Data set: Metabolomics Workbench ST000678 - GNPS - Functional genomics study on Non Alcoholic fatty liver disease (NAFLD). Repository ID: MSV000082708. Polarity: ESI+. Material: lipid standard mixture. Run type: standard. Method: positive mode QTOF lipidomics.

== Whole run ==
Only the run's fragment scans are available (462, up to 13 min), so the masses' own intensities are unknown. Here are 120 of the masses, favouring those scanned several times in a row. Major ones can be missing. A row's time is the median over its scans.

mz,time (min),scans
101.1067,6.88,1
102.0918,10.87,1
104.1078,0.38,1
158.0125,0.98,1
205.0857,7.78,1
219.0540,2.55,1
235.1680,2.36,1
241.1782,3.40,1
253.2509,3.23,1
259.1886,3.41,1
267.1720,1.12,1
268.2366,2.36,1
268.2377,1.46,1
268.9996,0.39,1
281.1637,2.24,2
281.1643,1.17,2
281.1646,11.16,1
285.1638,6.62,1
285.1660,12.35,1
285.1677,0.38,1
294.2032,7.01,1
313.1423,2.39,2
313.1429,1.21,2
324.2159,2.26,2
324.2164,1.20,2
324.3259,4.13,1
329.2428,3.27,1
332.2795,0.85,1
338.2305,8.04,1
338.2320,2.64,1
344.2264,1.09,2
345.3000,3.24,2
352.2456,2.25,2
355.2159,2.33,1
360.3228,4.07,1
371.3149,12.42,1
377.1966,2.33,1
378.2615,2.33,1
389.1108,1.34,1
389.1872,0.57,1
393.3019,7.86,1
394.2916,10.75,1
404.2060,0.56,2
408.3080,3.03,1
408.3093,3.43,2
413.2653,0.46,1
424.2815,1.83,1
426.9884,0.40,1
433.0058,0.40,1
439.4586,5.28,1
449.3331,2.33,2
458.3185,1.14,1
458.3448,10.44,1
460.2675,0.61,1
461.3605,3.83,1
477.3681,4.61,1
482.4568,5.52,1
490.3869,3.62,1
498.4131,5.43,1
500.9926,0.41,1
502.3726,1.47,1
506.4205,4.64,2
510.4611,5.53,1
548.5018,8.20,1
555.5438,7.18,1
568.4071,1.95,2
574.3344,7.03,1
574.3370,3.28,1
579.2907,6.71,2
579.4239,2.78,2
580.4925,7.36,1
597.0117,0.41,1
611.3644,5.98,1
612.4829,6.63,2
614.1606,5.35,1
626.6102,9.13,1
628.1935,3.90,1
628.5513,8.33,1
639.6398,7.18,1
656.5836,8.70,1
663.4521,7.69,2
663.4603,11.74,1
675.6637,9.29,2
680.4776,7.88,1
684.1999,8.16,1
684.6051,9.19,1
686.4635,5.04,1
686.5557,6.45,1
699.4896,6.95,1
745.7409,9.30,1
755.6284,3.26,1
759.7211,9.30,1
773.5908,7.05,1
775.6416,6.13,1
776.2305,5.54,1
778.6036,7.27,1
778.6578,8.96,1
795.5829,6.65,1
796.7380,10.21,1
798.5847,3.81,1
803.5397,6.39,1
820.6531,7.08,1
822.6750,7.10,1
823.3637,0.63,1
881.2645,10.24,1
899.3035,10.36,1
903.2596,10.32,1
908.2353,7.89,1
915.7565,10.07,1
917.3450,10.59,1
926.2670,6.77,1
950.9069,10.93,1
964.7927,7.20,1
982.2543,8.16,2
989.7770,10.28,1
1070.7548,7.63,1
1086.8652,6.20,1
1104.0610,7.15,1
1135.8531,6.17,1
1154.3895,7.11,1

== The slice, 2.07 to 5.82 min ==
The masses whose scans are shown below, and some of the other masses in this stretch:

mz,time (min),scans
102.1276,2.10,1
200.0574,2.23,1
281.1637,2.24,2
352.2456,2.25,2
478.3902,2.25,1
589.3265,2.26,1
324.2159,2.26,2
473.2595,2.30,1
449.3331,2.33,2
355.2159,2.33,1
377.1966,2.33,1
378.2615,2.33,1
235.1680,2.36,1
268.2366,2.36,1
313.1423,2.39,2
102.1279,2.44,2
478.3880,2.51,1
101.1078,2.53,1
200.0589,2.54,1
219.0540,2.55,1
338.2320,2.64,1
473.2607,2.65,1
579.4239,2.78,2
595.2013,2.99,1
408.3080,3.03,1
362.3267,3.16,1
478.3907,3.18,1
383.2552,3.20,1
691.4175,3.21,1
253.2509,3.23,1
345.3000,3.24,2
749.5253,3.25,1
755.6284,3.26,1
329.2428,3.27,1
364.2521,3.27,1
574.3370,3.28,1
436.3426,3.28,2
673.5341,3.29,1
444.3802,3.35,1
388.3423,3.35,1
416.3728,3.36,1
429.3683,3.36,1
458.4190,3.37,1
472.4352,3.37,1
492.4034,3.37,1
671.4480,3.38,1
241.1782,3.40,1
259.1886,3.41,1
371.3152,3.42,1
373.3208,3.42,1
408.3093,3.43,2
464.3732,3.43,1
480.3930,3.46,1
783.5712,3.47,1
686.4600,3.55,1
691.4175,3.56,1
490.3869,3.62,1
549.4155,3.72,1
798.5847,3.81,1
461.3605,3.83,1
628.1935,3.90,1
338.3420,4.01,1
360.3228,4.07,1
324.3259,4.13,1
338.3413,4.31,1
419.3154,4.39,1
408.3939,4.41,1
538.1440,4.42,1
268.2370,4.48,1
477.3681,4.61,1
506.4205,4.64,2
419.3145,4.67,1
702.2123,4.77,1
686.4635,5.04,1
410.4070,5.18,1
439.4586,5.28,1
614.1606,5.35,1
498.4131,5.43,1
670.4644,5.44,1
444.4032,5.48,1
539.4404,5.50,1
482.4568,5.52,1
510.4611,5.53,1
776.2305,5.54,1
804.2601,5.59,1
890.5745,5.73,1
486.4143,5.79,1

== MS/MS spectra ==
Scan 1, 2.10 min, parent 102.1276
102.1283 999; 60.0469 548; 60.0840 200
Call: Best ion formula, uncertain: C6H16N+.

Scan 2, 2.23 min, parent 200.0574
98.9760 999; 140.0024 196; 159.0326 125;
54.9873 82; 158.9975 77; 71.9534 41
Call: Probably not a sample metabolite as such: calcium adduct ion, CaC7H14NO3+. Estimated probability 0.58.

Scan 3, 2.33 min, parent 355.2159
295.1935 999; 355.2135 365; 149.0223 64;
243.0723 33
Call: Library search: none. Candidate ion formulas, none certain: C17H31N4O2S+, score 0.31. Mass differences fit C2H4O2 to 295.1935.

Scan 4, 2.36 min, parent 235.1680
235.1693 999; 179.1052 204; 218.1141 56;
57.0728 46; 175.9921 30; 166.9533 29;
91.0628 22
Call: Best ion formula, uncertain: C15H23O2+. The call may need more than this one scan.

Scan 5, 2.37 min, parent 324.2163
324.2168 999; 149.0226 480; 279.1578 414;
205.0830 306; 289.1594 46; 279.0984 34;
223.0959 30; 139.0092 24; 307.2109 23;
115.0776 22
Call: Best ion formula, uncertain: C18H30NO4+. A better scan would help confirm this. Estimated probability 0.89.
Peak assignments:
  149.0226 C8H5O3+
  223.0959 C12H15O4+
  279.1578 C16H23O4+ (loss of C2H7N)
  324.2168 C18H30NO4+ (precursor)

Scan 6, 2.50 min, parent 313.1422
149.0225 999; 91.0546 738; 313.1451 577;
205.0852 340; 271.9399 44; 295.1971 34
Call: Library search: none. Candidate ion formulas, none certain: C19H21O4+, score 0.79; C14H22ClN4O2+, score 0.08. If C19H21O4+: fragment formulas: 205.0852 C12H13O3+, 149.0225 C8H5O3+, 91.0546 C7H7+.

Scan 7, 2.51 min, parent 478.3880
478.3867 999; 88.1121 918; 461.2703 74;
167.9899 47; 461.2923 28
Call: Best ion formula, uncertain: C29H52NO4+. A better scan would help confirm this. Estimated probability 0.86.
Peak assignments:
  88.1121 C5H14N+
  478.3867 C29H52NO4+ (precursor)

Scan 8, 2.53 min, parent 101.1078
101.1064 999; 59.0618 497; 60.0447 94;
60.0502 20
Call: The ion is C5H13N2+. A better scan would help confirm this.

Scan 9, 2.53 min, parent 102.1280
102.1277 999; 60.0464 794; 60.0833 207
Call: Best ion formula, uncertain: C6H16N+.

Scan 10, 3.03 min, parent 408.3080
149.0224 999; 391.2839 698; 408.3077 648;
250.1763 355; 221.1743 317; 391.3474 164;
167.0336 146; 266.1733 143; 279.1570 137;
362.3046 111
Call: C24H42NO4+; most likely C24H38O4 as [M+NH4]+. No structure assigned. Estimated probability 0.85.
Peak assignments:
  149.0224 C8H5O3+
  167.0336 C8H7O4+
  221.1743 C11H25O4+
  266.1733 C15H24NO3+
  279.1570 C16H23O4+
  362.3046 C23H40NO2+ (loss of CH2O2)
  391.2839 C24H39O4+ (loss of NH3)
  408.3077 C24H42NO4+ (precursor)

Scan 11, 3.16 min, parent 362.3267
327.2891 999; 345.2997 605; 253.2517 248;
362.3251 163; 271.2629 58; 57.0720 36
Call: Probably MG 17:0, C20H40O4, as [M+NH4]+. Estimated probability 0.83.
Peak assignments:
  253.2517 C17H33O+
  271.2629 C17H35O2+ (loss of C3H9NO2)
  327.2891 C20H39O3+ (loss of H2O + NH3)
  345.2997 C20H41O4+ (loss of NH3)
  362.3251 C20H44NO4+ (precursor)

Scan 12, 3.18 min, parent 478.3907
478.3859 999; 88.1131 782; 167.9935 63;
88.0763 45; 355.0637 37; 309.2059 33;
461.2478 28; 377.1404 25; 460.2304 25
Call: The ion is C29H52NO4+. A better scan would help confirm this.

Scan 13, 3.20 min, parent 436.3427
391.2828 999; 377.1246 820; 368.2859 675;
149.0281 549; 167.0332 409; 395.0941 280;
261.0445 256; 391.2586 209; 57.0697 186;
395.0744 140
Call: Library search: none. No formula scored well. Mass differences fit C2H7N to 391.2828. Low-mass fragments fit 57.0697 C4H9+.

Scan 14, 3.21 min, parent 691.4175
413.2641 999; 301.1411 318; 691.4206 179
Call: Best ion formula, uncertain: C40H60NaO8+. Estimated probability 0.88.
Peak assignments:
  413.2641 C24H38NaO4+
  691.4206 C40H60NaO8+ (precursor)

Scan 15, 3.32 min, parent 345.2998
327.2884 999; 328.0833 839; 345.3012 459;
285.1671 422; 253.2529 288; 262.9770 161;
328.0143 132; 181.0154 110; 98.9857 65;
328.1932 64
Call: Appears at about the same time as scan 11, and together they fit one molecule, C20H40O4, as [M+NH4]+ there and [M+H]+ here. That would make the ion C20H41O4+.

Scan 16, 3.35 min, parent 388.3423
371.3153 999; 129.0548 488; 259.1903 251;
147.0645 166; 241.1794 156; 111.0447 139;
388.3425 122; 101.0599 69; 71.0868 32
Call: The ion is C22H46NO4+. Estimated probability 1.00. Class: Fatty Acyls.
Peak assignments:
  101.0599 C5H9O2+
  111.0447 C6H7O2+
  129.0548 C6H9O3+
  147.0645 C6H11O4+
  259.1903 C14H27O4+
  371.3153 C22H43O4+ (loss of NH3)
  388.3425 C22H46NO4+ (precursor)

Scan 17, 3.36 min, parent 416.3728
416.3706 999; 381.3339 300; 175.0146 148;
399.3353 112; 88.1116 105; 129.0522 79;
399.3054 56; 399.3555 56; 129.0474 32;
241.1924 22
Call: Best ion formula, uncertain: C24H50NO4+. A better scan would help confirm this.

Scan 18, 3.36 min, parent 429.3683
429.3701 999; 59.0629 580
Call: The ion is C24H49N2O4+. This ion alone may not settle the call.

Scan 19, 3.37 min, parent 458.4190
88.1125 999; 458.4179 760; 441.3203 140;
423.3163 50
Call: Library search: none. Candidate ion formulas, none certain: C27H56NO4+, score 0.48. Low-mass fragments fit 88.1125 C5H14N+.

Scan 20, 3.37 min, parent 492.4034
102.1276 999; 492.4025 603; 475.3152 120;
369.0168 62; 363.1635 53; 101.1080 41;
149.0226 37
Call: Best ion formula, uncertain: C30H54NO4+. A better scan would help confirm this. Estimated probability 0.74.
Peak assignments:
  102.1276 C6H16N+
  492.4025 C30H54NO4+ (precursor)

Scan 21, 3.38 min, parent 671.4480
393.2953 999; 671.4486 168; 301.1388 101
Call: Best ion formula, uncertain: C38H64NaO8+. Estimated probability 0.69.
Peak assignments:
  301.1388 C16H22NaO4+
  393.2953 C22H42NaO4+
  671.4486 C38H64NaO8+ (precursor)

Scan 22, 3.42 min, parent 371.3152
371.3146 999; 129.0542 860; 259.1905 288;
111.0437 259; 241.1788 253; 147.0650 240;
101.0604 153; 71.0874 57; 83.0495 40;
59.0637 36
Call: The ion is C22H43O4+. Estimated probability 1.00.
Peak assignments:
  83.0495 C5H7O+
  101.0604 C5H9O2+
  111.0437 C6H7O2+
  129.0542 C6H9O3+
  147.0650 C6H11O4+
  241.1788 C14H25O3+
  259.1905 C14H27O4+
  371.3146 C22H43O4+ (precursor)

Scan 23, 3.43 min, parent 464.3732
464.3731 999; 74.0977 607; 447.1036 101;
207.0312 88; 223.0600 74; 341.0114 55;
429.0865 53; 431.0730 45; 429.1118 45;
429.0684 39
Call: Best ion formula, uncertain: C28H50NO4+. A better scan would help confirm this.

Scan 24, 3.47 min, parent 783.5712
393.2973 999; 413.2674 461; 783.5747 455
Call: C46H80NaO8+; most likely C46H80O8 as [M+Na]+. No structure assigned. A better scan would help confirm this. Estimated probability 0.76.

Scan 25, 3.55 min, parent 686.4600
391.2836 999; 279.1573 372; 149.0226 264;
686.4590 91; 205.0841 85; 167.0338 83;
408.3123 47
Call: The ion is C40H64NO8+. This ion alone may not settle the call. Estimated probability 0.91.
Peak assignments:
  149.0226 C8H5O3+
  167.0338 C8H7O4+
  279.1573 C16H23O4+
  391.2836 C24H39O4+
  408.3123 C24H42NO4+
  686.4590 C40H64NO8+ (precursor)

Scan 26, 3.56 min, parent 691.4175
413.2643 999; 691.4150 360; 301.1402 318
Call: The ion is C40H60NaO8+. Estimated probability 0.94.
Peak assignments:
  301.1402 C16H22NaO4+
  413.2643 C24H38NaO4+
  691.4150 C40H60NaO8+ (precursor)

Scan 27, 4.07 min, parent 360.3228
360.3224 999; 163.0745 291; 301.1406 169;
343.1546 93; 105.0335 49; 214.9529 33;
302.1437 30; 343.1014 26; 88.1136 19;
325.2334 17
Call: The ion is C22H43NNaO+. This ion alone may not settle the call.

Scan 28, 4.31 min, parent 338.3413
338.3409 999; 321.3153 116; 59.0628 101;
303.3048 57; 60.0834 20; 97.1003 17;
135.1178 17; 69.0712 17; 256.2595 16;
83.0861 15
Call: The ion is C22H44NO+. Estimated probability 0.99.
Peak assignments:
  83.0861 C6H11+
  97.1003 C7H13+
  303.3048 C22H39+ (loss of H2O + NH3)
  321.3153 C22H41O+ (loss of NH3)
  338.3409 C22H44NO+ (precursor)

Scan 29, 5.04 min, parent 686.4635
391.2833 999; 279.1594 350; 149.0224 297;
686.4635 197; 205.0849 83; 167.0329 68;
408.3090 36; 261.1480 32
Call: Best ion formula, uncertain: C40H64NO8+. This ion alone may not settle the call. Estimated probability 0.70.
Peak assignments:
  149.0224 C8H5O3+
  167.0329 C8H7O4+
  205.0849 C12H13O3+
  279.1594 C16H23O4+
  391.2833 C24H39O4+
  686.4635 C40H64NO8+ (precursor)

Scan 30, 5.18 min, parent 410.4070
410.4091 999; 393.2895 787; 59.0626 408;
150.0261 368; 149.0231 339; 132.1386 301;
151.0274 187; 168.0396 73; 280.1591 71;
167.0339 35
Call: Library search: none. No formula scored well. Low-mass fragments fit 168.0396 C6H6N3O3+, 132.1386 C7H18NO+.

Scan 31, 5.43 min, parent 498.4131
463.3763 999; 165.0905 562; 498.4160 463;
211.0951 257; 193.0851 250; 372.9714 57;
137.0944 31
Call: C29H56NO5+; most likely C29H52O5 as [M+NH4]+. No structure assigned. Estimated probability 0.98.
Peak assignments:
  165.0905 C10H13O2+
  193.0851 C11H13O3+
  211.0951 C11H15O4+
  463.3763 C29H51O4+ (loss of H2O + NH3)
  498.4160 C29H56NO5+ (precursor)

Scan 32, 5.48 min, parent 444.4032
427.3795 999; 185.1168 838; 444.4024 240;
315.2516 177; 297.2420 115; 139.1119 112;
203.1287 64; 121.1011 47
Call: The ion is C26H54NO4+. Estimated probability 1.00.
Peak assignments:
  121.1011 C9H13+
  139.1119 C9H15O+
  185.1168 C10H17O3+
  315.2516 C18H35O4+
  427.3795 C26H51O4+ (loss of NH3)
  444.4024 C26H54NO4+ (precursor)

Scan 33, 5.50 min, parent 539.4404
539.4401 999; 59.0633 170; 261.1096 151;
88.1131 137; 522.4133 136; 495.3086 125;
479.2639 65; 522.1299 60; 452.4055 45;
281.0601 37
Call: Best ion formula, uncertain: C31H59N2O5+. This ion alone may not settle the call.

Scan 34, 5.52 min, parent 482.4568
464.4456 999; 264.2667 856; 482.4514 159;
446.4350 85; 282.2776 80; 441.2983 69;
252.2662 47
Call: Level 3: Cer 18:1;O2/12:0 | C30H59NO3 | [M+H]+. Double-bond positions are not determined.
Peak assignments:
  264.2667 C18H34N+
  282.2776 C18H36NO+
  446.4350 C30H56NO+ (loss of 2 H2O)
  464.4456 C30H58NO2+ (loss of H2O)
  482.4514 C30H60NO3+ (precursor)

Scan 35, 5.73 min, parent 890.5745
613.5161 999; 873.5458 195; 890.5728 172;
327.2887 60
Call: C46H85NO13P+; most likely C46H81O13P as [M+NH4]+. No structure assigned. Estimated probability 0.99.
Peak assignments:
  327.2887 C20H39O3+
  613.5161 C40H69O4+
  873.5458 C46H82O13P+ (loss of NH3)
  890.5728 C46H85NO13P+ (precursor)

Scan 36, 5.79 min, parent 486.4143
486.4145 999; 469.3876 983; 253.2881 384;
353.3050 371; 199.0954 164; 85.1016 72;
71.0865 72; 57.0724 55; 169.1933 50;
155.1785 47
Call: C28H56NO5+; most likely C28H52O5 as [M+NH4]+. No structure assigned. Estimated probability 0.97.
Peak assignments:
  85.1016 C6H13+
  155.1785 C11H23+
  199.0954 C10H15O4+
  253.2881 C18H37+
  353.3050 C22H41O3+
  469.3876 C28H53O5+ (loss of NH3)
  486.4145 C28H56NO5+ (precursor)

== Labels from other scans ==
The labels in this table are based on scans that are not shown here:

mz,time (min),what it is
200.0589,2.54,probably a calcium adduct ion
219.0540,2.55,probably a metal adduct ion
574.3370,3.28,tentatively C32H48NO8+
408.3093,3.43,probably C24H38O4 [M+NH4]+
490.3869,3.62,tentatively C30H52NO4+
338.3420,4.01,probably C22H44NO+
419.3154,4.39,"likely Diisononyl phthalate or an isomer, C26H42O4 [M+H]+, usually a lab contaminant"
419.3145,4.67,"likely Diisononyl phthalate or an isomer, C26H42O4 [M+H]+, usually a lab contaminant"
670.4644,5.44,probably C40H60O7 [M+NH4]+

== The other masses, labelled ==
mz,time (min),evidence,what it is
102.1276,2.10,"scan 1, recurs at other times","tentatively C6H16N+ (perhaps background, or a peak's tail)"
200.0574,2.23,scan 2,probably a calcium adduct ion
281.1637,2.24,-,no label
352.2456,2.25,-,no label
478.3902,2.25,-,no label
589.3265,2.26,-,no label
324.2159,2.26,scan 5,tentatively C18H30NO4+
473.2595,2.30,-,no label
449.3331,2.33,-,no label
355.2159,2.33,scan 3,no label
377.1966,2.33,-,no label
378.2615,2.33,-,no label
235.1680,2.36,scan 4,tentatively C15H23O2+
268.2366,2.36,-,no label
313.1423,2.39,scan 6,no label
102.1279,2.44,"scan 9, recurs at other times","tentatively C6H16N+ (perhaps background, or a peak's tail)"
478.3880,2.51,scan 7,tentatively C29H52NO4+
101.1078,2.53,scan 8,probably C5H13N2+
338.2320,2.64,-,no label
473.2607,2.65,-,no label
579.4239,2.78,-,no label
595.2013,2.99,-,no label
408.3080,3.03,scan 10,probably C24H38O4 [M+NH4]+
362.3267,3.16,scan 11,"likely MG 17:0, C20H40O4 [M+NH4]+"
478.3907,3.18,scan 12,probably C29H52NO4+
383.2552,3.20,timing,probably [M+K]+ of the molecule that gives 362.3267 (likely MG 17:0)
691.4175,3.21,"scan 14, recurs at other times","tentatively C40H60NaO8+ (perhaps background, or a peak's tail)"
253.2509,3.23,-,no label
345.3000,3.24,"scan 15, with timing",probably [M+H]+ of the molecule that gives 362.3267 (likely MG 17:0)
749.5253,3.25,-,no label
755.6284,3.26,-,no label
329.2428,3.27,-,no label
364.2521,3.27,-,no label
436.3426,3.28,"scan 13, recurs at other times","no label (perhaps background, or a peak's tail)"
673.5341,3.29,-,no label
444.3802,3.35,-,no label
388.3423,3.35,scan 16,C22H46NO4+
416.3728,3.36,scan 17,tentatively C24H50NO4+
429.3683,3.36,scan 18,probably C24H49N2O4+
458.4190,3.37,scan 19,no label
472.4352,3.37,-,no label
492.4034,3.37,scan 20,tentatively C30H54NO4+
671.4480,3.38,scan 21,tentatively C38H64NaO8+
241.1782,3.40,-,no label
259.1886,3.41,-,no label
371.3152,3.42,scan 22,C22H43O4+
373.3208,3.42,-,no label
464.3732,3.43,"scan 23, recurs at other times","tentatively C28H50NO4+ (perhaps background, or a peak's tail)"
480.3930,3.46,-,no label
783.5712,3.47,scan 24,probably C46H80O8 [M+Na]+
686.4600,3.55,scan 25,probably C40H64NO8+
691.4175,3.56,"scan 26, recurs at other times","C40H60NaO8+ (perhaps background, or a peak's tail)"
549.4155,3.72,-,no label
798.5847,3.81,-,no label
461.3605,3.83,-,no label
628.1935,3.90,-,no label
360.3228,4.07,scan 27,probably C22H43NNaO+
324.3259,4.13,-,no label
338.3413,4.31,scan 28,C22H44NO+
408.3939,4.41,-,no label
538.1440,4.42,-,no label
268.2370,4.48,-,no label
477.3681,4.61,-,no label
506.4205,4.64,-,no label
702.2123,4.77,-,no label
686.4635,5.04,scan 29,tentatively C40H64NO8+
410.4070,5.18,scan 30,no label
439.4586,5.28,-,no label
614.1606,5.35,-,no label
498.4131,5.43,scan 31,probably C29H52O5 [M+NH4]+
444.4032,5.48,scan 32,C26H54NO4+
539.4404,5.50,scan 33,tentatively C31H59N2O5+
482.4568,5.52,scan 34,"Cer 18:1;O2/12:0, C30H59NO3 [M+H]+"
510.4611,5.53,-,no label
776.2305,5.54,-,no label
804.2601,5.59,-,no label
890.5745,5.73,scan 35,probably C46H81O13P [M+NH4]+
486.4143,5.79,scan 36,probably C28H52O5 [M+NH4]+

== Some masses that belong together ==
- At 3.16 min, 3 masses probably come from one molecule, likely MG 17:0 (C20H40O4): 362.3267 [M+NH4]+, 345.3000 [M+H]+ and 383.2552 [M+K]+.